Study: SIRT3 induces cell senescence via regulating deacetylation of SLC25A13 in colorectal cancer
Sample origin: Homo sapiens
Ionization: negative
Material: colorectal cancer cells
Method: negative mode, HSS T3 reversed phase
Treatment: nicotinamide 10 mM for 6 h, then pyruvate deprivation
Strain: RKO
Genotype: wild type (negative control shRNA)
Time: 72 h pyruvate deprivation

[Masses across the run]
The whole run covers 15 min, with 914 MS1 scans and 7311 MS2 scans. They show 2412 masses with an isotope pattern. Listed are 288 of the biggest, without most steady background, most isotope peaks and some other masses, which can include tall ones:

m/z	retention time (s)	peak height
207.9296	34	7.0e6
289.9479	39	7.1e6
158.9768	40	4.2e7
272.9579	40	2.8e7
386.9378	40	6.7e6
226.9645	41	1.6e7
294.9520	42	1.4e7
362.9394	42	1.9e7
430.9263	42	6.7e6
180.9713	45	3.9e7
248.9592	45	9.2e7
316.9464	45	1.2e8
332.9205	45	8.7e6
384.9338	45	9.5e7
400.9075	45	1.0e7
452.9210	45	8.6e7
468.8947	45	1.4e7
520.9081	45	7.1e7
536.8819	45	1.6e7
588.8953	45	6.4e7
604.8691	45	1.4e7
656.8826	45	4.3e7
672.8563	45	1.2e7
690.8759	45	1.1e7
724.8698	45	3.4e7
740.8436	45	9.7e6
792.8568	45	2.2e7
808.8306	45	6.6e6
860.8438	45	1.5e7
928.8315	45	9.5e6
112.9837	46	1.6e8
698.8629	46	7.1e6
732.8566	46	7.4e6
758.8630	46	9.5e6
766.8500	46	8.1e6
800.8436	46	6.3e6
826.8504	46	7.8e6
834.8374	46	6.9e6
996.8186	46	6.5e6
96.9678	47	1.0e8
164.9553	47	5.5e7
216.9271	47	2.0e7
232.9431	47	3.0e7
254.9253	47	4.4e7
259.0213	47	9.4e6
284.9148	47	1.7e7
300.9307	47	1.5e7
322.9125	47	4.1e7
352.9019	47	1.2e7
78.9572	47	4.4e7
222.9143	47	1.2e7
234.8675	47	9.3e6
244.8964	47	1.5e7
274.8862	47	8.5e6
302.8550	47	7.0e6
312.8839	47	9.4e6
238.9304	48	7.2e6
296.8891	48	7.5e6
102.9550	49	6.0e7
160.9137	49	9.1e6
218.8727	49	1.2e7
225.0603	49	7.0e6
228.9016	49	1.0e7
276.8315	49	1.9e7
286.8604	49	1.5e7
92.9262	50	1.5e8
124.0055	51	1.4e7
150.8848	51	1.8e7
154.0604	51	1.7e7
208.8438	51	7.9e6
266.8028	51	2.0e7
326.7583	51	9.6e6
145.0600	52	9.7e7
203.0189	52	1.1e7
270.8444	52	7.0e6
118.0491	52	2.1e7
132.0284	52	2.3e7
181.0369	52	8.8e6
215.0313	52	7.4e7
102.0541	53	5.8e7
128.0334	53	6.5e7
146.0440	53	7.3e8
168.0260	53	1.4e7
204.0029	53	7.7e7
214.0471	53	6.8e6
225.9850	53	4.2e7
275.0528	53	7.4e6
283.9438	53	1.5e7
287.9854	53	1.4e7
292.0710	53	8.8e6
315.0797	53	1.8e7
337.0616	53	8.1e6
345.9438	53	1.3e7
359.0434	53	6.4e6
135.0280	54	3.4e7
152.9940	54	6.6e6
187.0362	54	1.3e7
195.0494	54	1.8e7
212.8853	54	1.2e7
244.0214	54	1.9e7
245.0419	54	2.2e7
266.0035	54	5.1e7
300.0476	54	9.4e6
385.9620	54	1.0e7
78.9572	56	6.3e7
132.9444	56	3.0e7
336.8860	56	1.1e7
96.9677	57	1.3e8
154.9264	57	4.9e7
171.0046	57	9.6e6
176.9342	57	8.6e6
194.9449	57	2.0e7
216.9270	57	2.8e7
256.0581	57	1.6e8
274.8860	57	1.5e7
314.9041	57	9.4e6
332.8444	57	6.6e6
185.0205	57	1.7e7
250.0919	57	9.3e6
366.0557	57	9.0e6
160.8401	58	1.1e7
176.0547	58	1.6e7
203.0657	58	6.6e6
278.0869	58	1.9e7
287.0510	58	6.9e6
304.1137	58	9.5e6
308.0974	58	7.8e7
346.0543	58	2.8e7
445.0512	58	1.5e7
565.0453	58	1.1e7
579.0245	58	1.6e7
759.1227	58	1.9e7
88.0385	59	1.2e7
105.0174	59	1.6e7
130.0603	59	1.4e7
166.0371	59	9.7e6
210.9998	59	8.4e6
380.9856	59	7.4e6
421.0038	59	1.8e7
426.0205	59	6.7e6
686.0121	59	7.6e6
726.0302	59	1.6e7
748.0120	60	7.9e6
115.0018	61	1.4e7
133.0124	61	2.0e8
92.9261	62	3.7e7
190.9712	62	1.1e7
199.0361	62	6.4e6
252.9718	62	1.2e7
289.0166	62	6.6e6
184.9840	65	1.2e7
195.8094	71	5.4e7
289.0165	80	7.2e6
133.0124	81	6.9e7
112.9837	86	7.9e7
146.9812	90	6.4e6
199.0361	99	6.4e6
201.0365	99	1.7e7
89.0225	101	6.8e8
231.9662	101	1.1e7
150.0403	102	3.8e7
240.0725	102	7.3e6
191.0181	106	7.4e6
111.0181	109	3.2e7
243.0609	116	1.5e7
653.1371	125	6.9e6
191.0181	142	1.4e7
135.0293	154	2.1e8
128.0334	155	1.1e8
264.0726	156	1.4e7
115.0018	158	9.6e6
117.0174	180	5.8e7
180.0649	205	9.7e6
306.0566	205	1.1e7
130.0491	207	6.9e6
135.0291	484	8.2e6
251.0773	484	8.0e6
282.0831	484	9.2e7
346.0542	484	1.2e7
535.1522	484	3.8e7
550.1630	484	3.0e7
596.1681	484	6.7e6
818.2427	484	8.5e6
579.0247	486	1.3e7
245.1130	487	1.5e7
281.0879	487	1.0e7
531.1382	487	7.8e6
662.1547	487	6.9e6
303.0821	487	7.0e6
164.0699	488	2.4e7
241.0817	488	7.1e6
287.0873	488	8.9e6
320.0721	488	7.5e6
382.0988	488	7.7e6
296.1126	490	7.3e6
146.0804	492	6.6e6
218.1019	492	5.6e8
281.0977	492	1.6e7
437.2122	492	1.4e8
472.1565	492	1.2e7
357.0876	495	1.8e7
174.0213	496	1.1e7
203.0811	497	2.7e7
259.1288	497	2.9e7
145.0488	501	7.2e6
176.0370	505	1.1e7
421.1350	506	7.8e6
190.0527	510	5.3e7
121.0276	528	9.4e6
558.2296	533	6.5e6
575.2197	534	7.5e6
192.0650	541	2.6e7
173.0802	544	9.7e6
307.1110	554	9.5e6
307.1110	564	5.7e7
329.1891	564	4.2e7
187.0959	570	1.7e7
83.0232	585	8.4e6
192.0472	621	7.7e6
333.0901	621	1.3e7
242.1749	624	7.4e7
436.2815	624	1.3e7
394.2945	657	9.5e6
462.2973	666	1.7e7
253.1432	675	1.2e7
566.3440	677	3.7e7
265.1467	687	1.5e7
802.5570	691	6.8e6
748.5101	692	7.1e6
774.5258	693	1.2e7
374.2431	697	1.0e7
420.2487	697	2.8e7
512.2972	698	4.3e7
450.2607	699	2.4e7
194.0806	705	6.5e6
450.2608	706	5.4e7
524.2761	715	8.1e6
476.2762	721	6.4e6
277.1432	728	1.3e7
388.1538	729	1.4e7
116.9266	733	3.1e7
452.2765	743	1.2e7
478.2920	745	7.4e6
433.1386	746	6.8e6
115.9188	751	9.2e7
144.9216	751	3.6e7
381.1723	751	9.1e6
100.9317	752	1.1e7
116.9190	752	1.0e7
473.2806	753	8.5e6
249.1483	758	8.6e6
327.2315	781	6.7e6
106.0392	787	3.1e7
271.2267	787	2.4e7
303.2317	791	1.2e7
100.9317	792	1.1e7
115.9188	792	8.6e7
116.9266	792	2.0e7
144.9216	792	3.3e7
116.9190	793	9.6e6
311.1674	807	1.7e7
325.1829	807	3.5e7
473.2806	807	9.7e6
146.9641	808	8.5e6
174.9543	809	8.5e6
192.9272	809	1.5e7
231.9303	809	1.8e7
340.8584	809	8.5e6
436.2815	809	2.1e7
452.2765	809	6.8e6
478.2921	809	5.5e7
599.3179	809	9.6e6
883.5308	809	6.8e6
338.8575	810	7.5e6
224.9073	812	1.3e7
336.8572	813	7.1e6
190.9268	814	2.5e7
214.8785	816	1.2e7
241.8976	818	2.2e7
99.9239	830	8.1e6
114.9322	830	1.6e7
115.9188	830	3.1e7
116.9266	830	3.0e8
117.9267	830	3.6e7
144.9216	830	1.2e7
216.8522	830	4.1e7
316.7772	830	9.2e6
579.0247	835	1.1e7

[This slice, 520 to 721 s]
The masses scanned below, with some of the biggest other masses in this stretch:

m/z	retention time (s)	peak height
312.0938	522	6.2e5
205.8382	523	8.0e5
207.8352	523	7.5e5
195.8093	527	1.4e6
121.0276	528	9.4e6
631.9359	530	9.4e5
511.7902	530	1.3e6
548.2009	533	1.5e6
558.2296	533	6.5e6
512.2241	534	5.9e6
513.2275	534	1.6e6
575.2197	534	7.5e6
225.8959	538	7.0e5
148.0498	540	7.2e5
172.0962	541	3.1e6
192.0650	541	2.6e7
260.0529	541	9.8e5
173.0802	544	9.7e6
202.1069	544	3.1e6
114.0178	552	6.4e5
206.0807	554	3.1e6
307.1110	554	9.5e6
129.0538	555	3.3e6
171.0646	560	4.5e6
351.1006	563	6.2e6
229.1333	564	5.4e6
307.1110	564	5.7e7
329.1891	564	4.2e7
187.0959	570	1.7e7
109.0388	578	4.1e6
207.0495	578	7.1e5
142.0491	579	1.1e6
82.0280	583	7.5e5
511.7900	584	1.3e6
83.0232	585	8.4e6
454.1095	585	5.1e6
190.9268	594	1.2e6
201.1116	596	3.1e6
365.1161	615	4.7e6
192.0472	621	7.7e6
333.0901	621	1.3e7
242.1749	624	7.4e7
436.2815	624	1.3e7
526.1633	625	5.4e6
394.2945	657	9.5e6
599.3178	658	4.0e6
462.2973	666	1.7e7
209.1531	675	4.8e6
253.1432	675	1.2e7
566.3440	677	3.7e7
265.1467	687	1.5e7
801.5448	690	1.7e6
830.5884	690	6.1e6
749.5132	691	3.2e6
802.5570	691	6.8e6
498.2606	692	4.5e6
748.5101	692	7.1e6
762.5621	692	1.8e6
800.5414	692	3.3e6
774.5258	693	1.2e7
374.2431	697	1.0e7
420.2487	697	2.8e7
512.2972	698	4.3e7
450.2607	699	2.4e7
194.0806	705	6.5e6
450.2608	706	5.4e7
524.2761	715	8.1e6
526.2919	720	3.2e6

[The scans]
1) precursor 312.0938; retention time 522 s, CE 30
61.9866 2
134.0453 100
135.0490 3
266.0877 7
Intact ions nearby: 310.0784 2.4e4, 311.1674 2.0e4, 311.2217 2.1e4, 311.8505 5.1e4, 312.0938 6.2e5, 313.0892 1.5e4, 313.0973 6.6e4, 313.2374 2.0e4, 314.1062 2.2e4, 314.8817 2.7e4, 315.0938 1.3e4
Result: No formula scored well. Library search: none.

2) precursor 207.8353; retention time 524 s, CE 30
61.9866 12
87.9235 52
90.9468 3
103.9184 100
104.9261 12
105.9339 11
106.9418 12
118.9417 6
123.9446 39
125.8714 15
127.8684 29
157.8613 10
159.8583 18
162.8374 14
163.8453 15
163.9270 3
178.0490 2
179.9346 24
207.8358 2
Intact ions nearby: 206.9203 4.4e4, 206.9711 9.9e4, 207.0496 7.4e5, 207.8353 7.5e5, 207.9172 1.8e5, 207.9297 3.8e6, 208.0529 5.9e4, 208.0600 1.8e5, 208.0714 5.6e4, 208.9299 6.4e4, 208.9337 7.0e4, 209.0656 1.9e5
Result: Likely inorganic or metal-containing ion. Estimated probability 0.80. The spectrum may be mixed.

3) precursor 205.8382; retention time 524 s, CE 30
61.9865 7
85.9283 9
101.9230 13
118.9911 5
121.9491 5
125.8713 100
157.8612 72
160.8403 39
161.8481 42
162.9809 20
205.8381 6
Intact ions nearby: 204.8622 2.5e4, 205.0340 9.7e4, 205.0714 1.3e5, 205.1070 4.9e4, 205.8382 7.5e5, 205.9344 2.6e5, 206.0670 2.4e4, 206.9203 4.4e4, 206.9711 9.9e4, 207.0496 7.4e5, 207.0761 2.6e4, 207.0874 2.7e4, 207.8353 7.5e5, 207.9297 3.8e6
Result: Likely inorganic or metal-containing ion. Estimated probability 0.80.

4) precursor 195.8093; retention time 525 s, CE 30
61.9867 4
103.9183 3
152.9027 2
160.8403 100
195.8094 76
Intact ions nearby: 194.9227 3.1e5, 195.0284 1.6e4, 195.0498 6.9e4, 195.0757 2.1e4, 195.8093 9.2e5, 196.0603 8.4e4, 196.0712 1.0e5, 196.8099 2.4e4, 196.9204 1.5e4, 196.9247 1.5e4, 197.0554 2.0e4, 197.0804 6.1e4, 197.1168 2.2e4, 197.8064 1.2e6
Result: Likely inorganic or metal-containing ion. This scan alone may not settle the call. Estimated probability 0.78.

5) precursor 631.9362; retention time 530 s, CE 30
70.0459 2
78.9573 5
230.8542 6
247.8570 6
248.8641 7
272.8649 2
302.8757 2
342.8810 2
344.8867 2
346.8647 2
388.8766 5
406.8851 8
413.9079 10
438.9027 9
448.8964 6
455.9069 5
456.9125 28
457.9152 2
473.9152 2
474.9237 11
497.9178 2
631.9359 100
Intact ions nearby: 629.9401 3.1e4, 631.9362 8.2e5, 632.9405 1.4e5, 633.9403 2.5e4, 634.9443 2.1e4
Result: Likely inorganic or metal-containing ion. Estimated probability 0.80.

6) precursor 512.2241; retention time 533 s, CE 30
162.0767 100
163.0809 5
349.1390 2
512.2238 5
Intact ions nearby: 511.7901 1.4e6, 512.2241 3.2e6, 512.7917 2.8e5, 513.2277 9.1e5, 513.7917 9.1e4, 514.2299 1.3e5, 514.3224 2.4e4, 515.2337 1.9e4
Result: [M-H]- of C24H31N7O6; best candidate, uncertain: N-Acetylpuromycin, COc1ccc(CC(NC(C)=O)C(=O)NC2C(CO)OC(n3cnc4c(N(C)C)ncnc43)C2O)cc1. Estimated probability 0.69.
Candidates for C24H31N7O6 [M-H]-, with the chance of each:
0.69 N-Acetylpuromycin, COc1ccc(CC(NC(C)=O)C(=O)NC2C(CO)OC(n3cnc4c(N(C)C)ncnc43)C2O)cc1
0.31 not listed

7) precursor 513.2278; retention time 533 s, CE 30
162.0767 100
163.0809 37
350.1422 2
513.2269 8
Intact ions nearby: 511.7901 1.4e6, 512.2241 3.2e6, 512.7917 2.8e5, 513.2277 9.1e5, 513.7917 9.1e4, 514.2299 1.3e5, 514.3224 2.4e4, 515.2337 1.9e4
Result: [M-H]- of C24H31N7O6; best candidate, uncertain: N-Acetylpuromycin, COc1ccc(CC(NC(C)=O)C(=O)NC2C(CO)OC(n3cnc4c(N(C)C)ncnc43)C2O)cc1. Estimated probability 0.62. Class: Purine nucleosides. What was isolated is the M+1 isotope of that ion.

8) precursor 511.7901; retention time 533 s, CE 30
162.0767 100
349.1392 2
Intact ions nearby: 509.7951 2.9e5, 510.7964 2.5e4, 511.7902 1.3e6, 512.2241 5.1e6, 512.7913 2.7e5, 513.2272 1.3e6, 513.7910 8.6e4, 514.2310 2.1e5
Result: Likely inorganic or metal-containing ion. This scan alone may not settle the call. Estimated probability 0.78. The spectrum may be mixed.

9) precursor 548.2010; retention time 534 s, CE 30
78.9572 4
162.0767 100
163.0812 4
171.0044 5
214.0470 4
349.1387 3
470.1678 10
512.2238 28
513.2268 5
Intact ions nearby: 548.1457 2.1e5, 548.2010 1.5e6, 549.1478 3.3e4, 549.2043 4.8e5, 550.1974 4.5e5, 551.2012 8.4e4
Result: Elutes with scan 6, and together they fit one molecule, C24H31N7O6, as [M-H]- there and [M+Cl]- here. [M+Cl]- of C24H31N7O6; best candidate, uncertain: N-Acetylpuromycin, COc1ccc(CC(NC(C)=O)C(=O)NC2C(CO)OC(n3cnc4c(N(C)C)ncnc43)C2O)cc1. Estimated probability 0.58.
Peak formulas, by exact mass:
171.0044 C5H3N2O5-
470.1678 C22H25ClN7O3- loss of C2H6O3
512.2238 C24H30N7O6- loss of HCl
Candidates for C24H31N7O6 [M+Cl]-, with the chance of each:
0.58 N-Acetylpuromycin, COc1ccc(CC(NC(C)=O)C(=O)NC2C(CO)OC(n3cnc4c(N(C)C)ncnc43)C2O)cc1
0.42 not listed

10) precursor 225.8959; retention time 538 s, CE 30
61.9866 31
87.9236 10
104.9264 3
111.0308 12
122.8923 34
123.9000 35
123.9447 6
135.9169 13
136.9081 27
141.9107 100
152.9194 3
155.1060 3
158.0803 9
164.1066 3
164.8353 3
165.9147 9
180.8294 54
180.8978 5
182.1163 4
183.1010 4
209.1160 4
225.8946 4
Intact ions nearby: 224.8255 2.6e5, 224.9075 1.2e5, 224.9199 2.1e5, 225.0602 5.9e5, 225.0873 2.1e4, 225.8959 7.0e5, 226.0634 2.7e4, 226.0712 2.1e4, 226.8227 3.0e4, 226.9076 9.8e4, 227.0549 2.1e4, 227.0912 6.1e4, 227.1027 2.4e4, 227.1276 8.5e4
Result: Likely inorganic or metal-containing ion. Estimated probability 0.80.

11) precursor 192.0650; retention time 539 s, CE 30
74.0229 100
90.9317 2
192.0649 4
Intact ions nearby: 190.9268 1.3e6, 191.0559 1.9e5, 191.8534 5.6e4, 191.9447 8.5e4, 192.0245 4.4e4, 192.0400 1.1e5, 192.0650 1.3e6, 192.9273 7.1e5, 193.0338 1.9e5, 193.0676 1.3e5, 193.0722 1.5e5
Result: Tentative composition C10H10NO3-. This scan alone may not settle the call. Much of the strong signal is not assigned to this ion.

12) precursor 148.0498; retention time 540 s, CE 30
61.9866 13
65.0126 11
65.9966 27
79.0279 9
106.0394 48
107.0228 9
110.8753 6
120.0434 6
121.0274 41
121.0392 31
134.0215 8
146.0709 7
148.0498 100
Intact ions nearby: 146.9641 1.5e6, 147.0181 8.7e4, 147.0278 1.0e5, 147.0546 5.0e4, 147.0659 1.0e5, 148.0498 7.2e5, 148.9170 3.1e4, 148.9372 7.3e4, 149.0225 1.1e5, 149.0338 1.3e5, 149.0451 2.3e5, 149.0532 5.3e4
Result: Precursor loses HCN to 121.0392, C2H2O to 106.0394. No formula scored well. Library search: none.

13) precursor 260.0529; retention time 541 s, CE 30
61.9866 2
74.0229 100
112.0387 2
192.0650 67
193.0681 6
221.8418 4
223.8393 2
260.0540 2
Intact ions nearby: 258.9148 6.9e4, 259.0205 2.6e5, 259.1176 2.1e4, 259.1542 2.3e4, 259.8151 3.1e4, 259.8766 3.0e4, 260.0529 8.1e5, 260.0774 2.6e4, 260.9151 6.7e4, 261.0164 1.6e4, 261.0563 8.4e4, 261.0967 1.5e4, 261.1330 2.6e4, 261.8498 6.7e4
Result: The ion is C11H11NNaO5-. This ion alone may not settle the call.

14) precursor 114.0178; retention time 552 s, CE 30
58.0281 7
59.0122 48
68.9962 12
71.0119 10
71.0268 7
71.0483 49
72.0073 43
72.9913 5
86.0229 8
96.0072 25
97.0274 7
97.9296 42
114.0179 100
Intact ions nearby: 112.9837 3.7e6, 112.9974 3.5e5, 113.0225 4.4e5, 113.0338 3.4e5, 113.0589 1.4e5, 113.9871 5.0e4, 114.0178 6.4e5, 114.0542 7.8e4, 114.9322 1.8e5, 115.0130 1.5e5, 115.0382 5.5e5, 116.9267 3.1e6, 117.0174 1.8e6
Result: Precursor loses H2O to 96.0072, C2H2O to 72.0073, HNCO to 71.0119, CH3NO to 68.9962. No formula scored well. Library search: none.

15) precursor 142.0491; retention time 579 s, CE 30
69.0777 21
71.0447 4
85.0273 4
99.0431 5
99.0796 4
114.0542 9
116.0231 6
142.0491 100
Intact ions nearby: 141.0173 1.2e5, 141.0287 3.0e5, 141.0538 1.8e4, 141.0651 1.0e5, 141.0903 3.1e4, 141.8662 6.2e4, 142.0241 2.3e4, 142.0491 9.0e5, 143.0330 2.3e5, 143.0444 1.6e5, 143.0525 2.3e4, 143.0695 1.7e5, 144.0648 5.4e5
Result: Precursor loses CO to 114.0542, HNCO to 99.0431. No formula scored well. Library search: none.

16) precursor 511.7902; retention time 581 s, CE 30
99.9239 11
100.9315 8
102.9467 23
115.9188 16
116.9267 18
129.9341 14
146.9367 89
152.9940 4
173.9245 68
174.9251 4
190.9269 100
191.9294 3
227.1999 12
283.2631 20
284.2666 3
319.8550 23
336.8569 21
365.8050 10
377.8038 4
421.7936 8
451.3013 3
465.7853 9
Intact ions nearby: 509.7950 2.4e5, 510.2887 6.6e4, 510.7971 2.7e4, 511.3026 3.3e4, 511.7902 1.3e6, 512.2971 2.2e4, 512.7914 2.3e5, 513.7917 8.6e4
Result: Likely inorganic or metal-containing ion. Estimated probability 0.80.

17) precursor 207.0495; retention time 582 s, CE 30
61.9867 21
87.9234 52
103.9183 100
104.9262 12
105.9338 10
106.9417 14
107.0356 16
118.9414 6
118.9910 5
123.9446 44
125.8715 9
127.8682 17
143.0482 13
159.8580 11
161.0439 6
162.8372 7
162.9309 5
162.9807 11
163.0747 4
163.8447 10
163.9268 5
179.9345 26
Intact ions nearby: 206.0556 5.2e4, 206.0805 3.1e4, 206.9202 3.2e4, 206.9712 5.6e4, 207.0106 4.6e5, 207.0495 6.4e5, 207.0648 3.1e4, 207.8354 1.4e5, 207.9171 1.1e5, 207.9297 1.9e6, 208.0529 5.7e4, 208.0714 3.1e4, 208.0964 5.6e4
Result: Likely inorganic or metal-containing ion. Estimated probability 0.80. The spectrum may be mixed.

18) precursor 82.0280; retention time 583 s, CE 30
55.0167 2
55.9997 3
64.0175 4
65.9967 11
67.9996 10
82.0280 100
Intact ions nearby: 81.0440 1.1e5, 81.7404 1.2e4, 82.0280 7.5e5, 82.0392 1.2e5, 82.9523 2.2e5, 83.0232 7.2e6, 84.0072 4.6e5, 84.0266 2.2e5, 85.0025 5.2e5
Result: Precursor loses H2O to 64.0175, HCN to 55.0167. No formula scored well. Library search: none.

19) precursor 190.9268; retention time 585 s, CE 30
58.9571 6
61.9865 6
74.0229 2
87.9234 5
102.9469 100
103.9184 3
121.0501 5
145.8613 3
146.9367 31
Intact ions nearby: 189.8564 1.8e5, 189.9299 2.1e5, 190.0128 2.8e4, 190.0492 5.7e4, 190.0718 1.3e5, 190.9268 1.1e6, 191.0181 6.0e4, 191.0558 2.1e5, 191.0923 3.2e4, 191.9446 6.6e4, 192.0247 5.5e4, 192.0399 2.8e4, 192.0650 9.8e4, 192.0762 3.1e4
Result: Likely inorganic or metal-containing ion. Estimated probability 0.80.

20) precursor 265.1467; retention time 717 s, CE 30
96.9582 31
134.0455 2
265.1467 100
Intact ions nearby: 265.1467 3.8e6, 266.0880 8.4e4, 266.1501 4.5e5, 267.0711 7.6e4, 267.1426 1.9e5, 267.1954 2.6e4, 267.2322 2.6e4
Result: [M-H]- of C12H26O4S; probably Dodecyl sulfate, CCCCCCCCCCCCOS(=O)(=O)O or a near isomer.

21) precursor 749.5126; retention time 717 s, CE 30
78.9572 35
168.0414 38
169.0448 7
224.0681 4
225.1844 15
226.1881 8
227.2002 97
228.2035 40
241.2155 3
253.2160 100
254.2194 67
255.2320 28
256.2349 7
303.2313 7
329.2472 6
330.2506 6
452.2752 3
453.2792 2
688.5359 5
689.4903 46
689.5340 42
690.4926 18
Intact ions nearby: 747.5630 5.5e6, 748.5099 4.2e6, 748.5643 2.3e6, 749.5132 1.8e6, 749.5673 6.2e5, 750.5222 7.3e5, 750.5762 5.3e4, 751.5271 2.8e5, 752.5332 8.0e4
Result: Lipid PC 30:1 (C38H74NO8P, [M+HCOO]-); chains and positions are not fixed. What was isolated is the M+1 isotope of that ion. Estimated probability 0.91.

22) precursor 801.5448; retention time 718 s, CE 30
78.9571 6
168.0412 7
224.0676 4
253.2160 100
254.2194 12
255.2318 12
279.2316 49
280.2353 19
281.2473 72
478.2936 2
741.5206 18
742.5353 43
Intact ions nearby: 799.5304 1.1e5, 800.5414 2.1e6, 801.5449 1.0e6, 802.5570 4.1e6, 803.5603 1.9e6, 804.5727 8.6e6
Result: Lipid PC 34:3 (C42H78NO8P, [M+HCOO]-); chains and positions are not fixed. What was isolated is the M+1 isotope of that ion. Estimated probability 0.91.

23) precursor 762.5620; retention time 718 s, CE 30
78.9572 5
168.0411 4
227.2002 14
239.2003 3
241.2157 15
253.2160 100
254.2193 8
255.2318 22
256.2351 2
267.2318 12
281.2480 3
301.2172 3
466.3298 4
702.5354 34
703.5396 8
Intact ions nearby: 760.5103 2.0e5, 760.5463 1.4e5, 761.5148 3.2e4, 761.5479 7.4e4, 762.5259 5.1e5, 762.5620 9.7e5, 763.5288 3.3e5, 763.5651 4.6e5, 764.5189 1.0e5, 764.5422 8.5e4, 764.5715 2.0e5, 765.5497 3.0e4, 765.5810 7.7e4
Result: Tentatively the lipid PC O-32:1 (C40H80NO7P, [M+HCOO]-). Estimated probability 0.65.
Peak formulas, by exact mass:
168.0411 C4H11NO4P-
227.2002 C14H27O2-
241.2157 C15H29O2-
253.2160 C16H29O2-
255.2318 C16H31O2-
267.2318 C17H31O2-

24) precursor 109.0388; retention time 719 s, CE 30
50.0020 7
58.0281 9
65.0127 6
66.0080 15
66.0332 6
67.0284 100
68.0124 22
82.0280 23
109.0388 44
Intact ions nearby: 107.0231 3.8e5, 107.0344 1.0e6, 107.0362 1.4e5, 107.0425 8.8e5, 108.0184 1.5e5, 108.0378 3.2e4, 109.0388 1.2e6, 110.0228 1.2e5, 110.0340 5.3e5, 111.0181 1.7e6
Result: Precursor loses HCN to 82.0280, C2H2O to 67.0284. No formula scored well. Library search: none.

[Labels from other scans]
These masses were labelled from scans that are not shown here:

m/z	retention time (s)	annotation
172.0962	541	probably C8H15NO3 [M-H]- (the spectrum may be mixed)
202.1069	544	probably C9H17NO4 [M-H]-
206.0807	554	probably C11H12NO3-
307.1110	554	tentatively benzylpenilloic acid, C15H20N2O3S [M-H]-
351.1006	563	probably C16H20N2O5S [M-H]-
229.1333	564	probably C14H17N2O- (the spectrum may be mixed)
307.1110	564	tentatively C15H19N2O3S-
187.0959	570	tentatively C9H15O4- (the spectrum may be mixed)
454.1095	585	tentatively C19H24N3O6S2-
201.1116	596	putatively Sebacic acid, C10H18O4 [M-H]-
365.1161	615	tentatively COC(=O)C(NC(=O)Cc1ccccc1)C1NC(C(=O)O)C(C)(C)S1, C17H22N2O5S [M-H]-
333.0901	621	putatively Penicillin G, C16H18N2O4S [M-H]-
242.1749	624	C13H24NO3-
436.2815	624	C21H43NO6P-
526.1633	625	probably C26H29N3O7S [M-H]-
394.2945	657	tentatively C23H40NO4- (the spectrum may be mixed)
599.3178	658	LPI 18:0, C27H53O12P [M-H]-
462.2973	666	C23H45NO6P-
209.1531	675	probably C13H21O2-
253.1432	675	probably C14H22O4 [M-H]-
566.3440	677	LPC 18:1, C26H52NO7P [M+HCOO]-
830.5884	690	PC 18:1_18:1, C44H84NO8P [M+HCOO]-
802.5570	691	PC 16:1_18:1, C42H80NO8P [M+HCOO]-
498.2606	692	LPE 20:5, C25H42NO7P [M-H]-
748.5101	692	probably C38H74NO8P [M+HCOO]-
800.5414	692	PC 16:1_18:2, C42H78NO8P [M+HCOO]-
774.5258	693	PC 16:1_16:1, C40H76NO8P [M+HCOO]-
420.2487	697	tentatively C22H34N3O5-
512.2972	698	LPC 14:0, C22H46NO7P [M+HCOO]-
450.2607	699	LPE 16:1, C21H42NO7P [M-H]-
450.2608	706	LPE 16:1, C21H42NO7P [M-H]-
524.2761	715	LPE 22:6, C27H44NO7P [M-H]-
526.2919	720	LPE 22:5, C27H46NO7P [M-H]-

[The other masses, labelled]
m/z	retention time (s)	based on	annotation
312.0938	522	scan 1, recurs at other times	no label (perhaps background, or a peak's tail)
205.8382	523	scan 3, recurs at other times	probably an inorganic or metal-containing ion (perhaps background, or a peak's tail)
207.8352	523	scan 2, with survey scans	probably an isotope peak of 205.8382
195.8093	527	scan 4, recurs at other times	probably an inorganic or metal-containing ion (perhaps background, or a peak's tail)
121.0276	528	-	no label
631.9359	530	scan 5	probably an inorganic or metal-containing ion
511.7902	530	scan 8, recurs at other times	probably an inorganic or metal-containing ion (perhaps background, or a peak's tail)
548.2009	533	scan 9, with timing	probably [M+Cl]- of the molecule that gives 512.2241 (tentatively N-Acetylpuromycin)
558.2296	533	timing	probably [M+HCOO]- of the molecule that gives 512.2241 (tentatively N-Acetylpuromycin)
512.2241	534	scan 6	tentatively N-Acetylpuromycin, C24H31N7O6 [M-H]-
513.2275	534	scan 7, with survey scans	probably an isotope peak of 512.2241
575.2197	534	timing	probably [M+NO3]- of the molecule that gives 512.2241 (tentatively N-Acetylpuromycin)
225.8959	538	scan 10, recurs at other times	probably an inorganic or metal-containing ion (perhaps background, or a peak's tail)
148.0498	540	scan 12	no label
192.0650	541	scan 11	tentatively C10H10NO3- (the spectrum may be mixed)
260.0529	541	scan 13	probably C11H11NNaO5-
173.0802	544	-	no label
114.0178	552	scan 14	no label
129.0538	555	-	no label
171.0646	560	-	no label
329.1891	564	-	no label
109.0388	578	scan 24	no label
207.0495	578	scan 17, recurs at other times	probably an inorganic or metal-containing ion (perhaps background, or a peak's tail)
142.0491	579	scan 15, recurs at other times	no label (perhaps background, or a peak's tail)
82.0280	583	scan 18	no label
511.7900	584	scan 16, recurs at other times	probably an inorganic or metal-containing ion (perhaps background, or a peak's tail)
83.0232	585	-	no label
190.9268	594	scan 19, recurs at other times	probably an inorganic or metal-containing ion (perhaps background, or a peak's tail)
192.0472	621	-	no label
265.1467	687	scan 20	likely Dodecyl sulfate or an isomer, C12H26O4S [M-H]-, usually a lab contaminant
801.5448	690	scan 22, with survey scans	probably an isotope peak of 800.5414
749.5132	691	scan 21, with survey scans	probably an isotope peak of 748.5101
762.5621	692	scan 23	tentatively PC O-32:1, C40H80NO7P [M+HCOO]-
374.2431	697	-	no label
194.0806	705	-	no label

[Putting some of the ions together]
- At 534 s, 4 masses probably come from one molecule, tentatively N-Acetylpuromycin (C24H31N7O6): 512.2241 [M-H]-, 558.2296 [M+HCOO]-, 548.2009 [M+Cl]- and 575.2197 [M+NO3]-.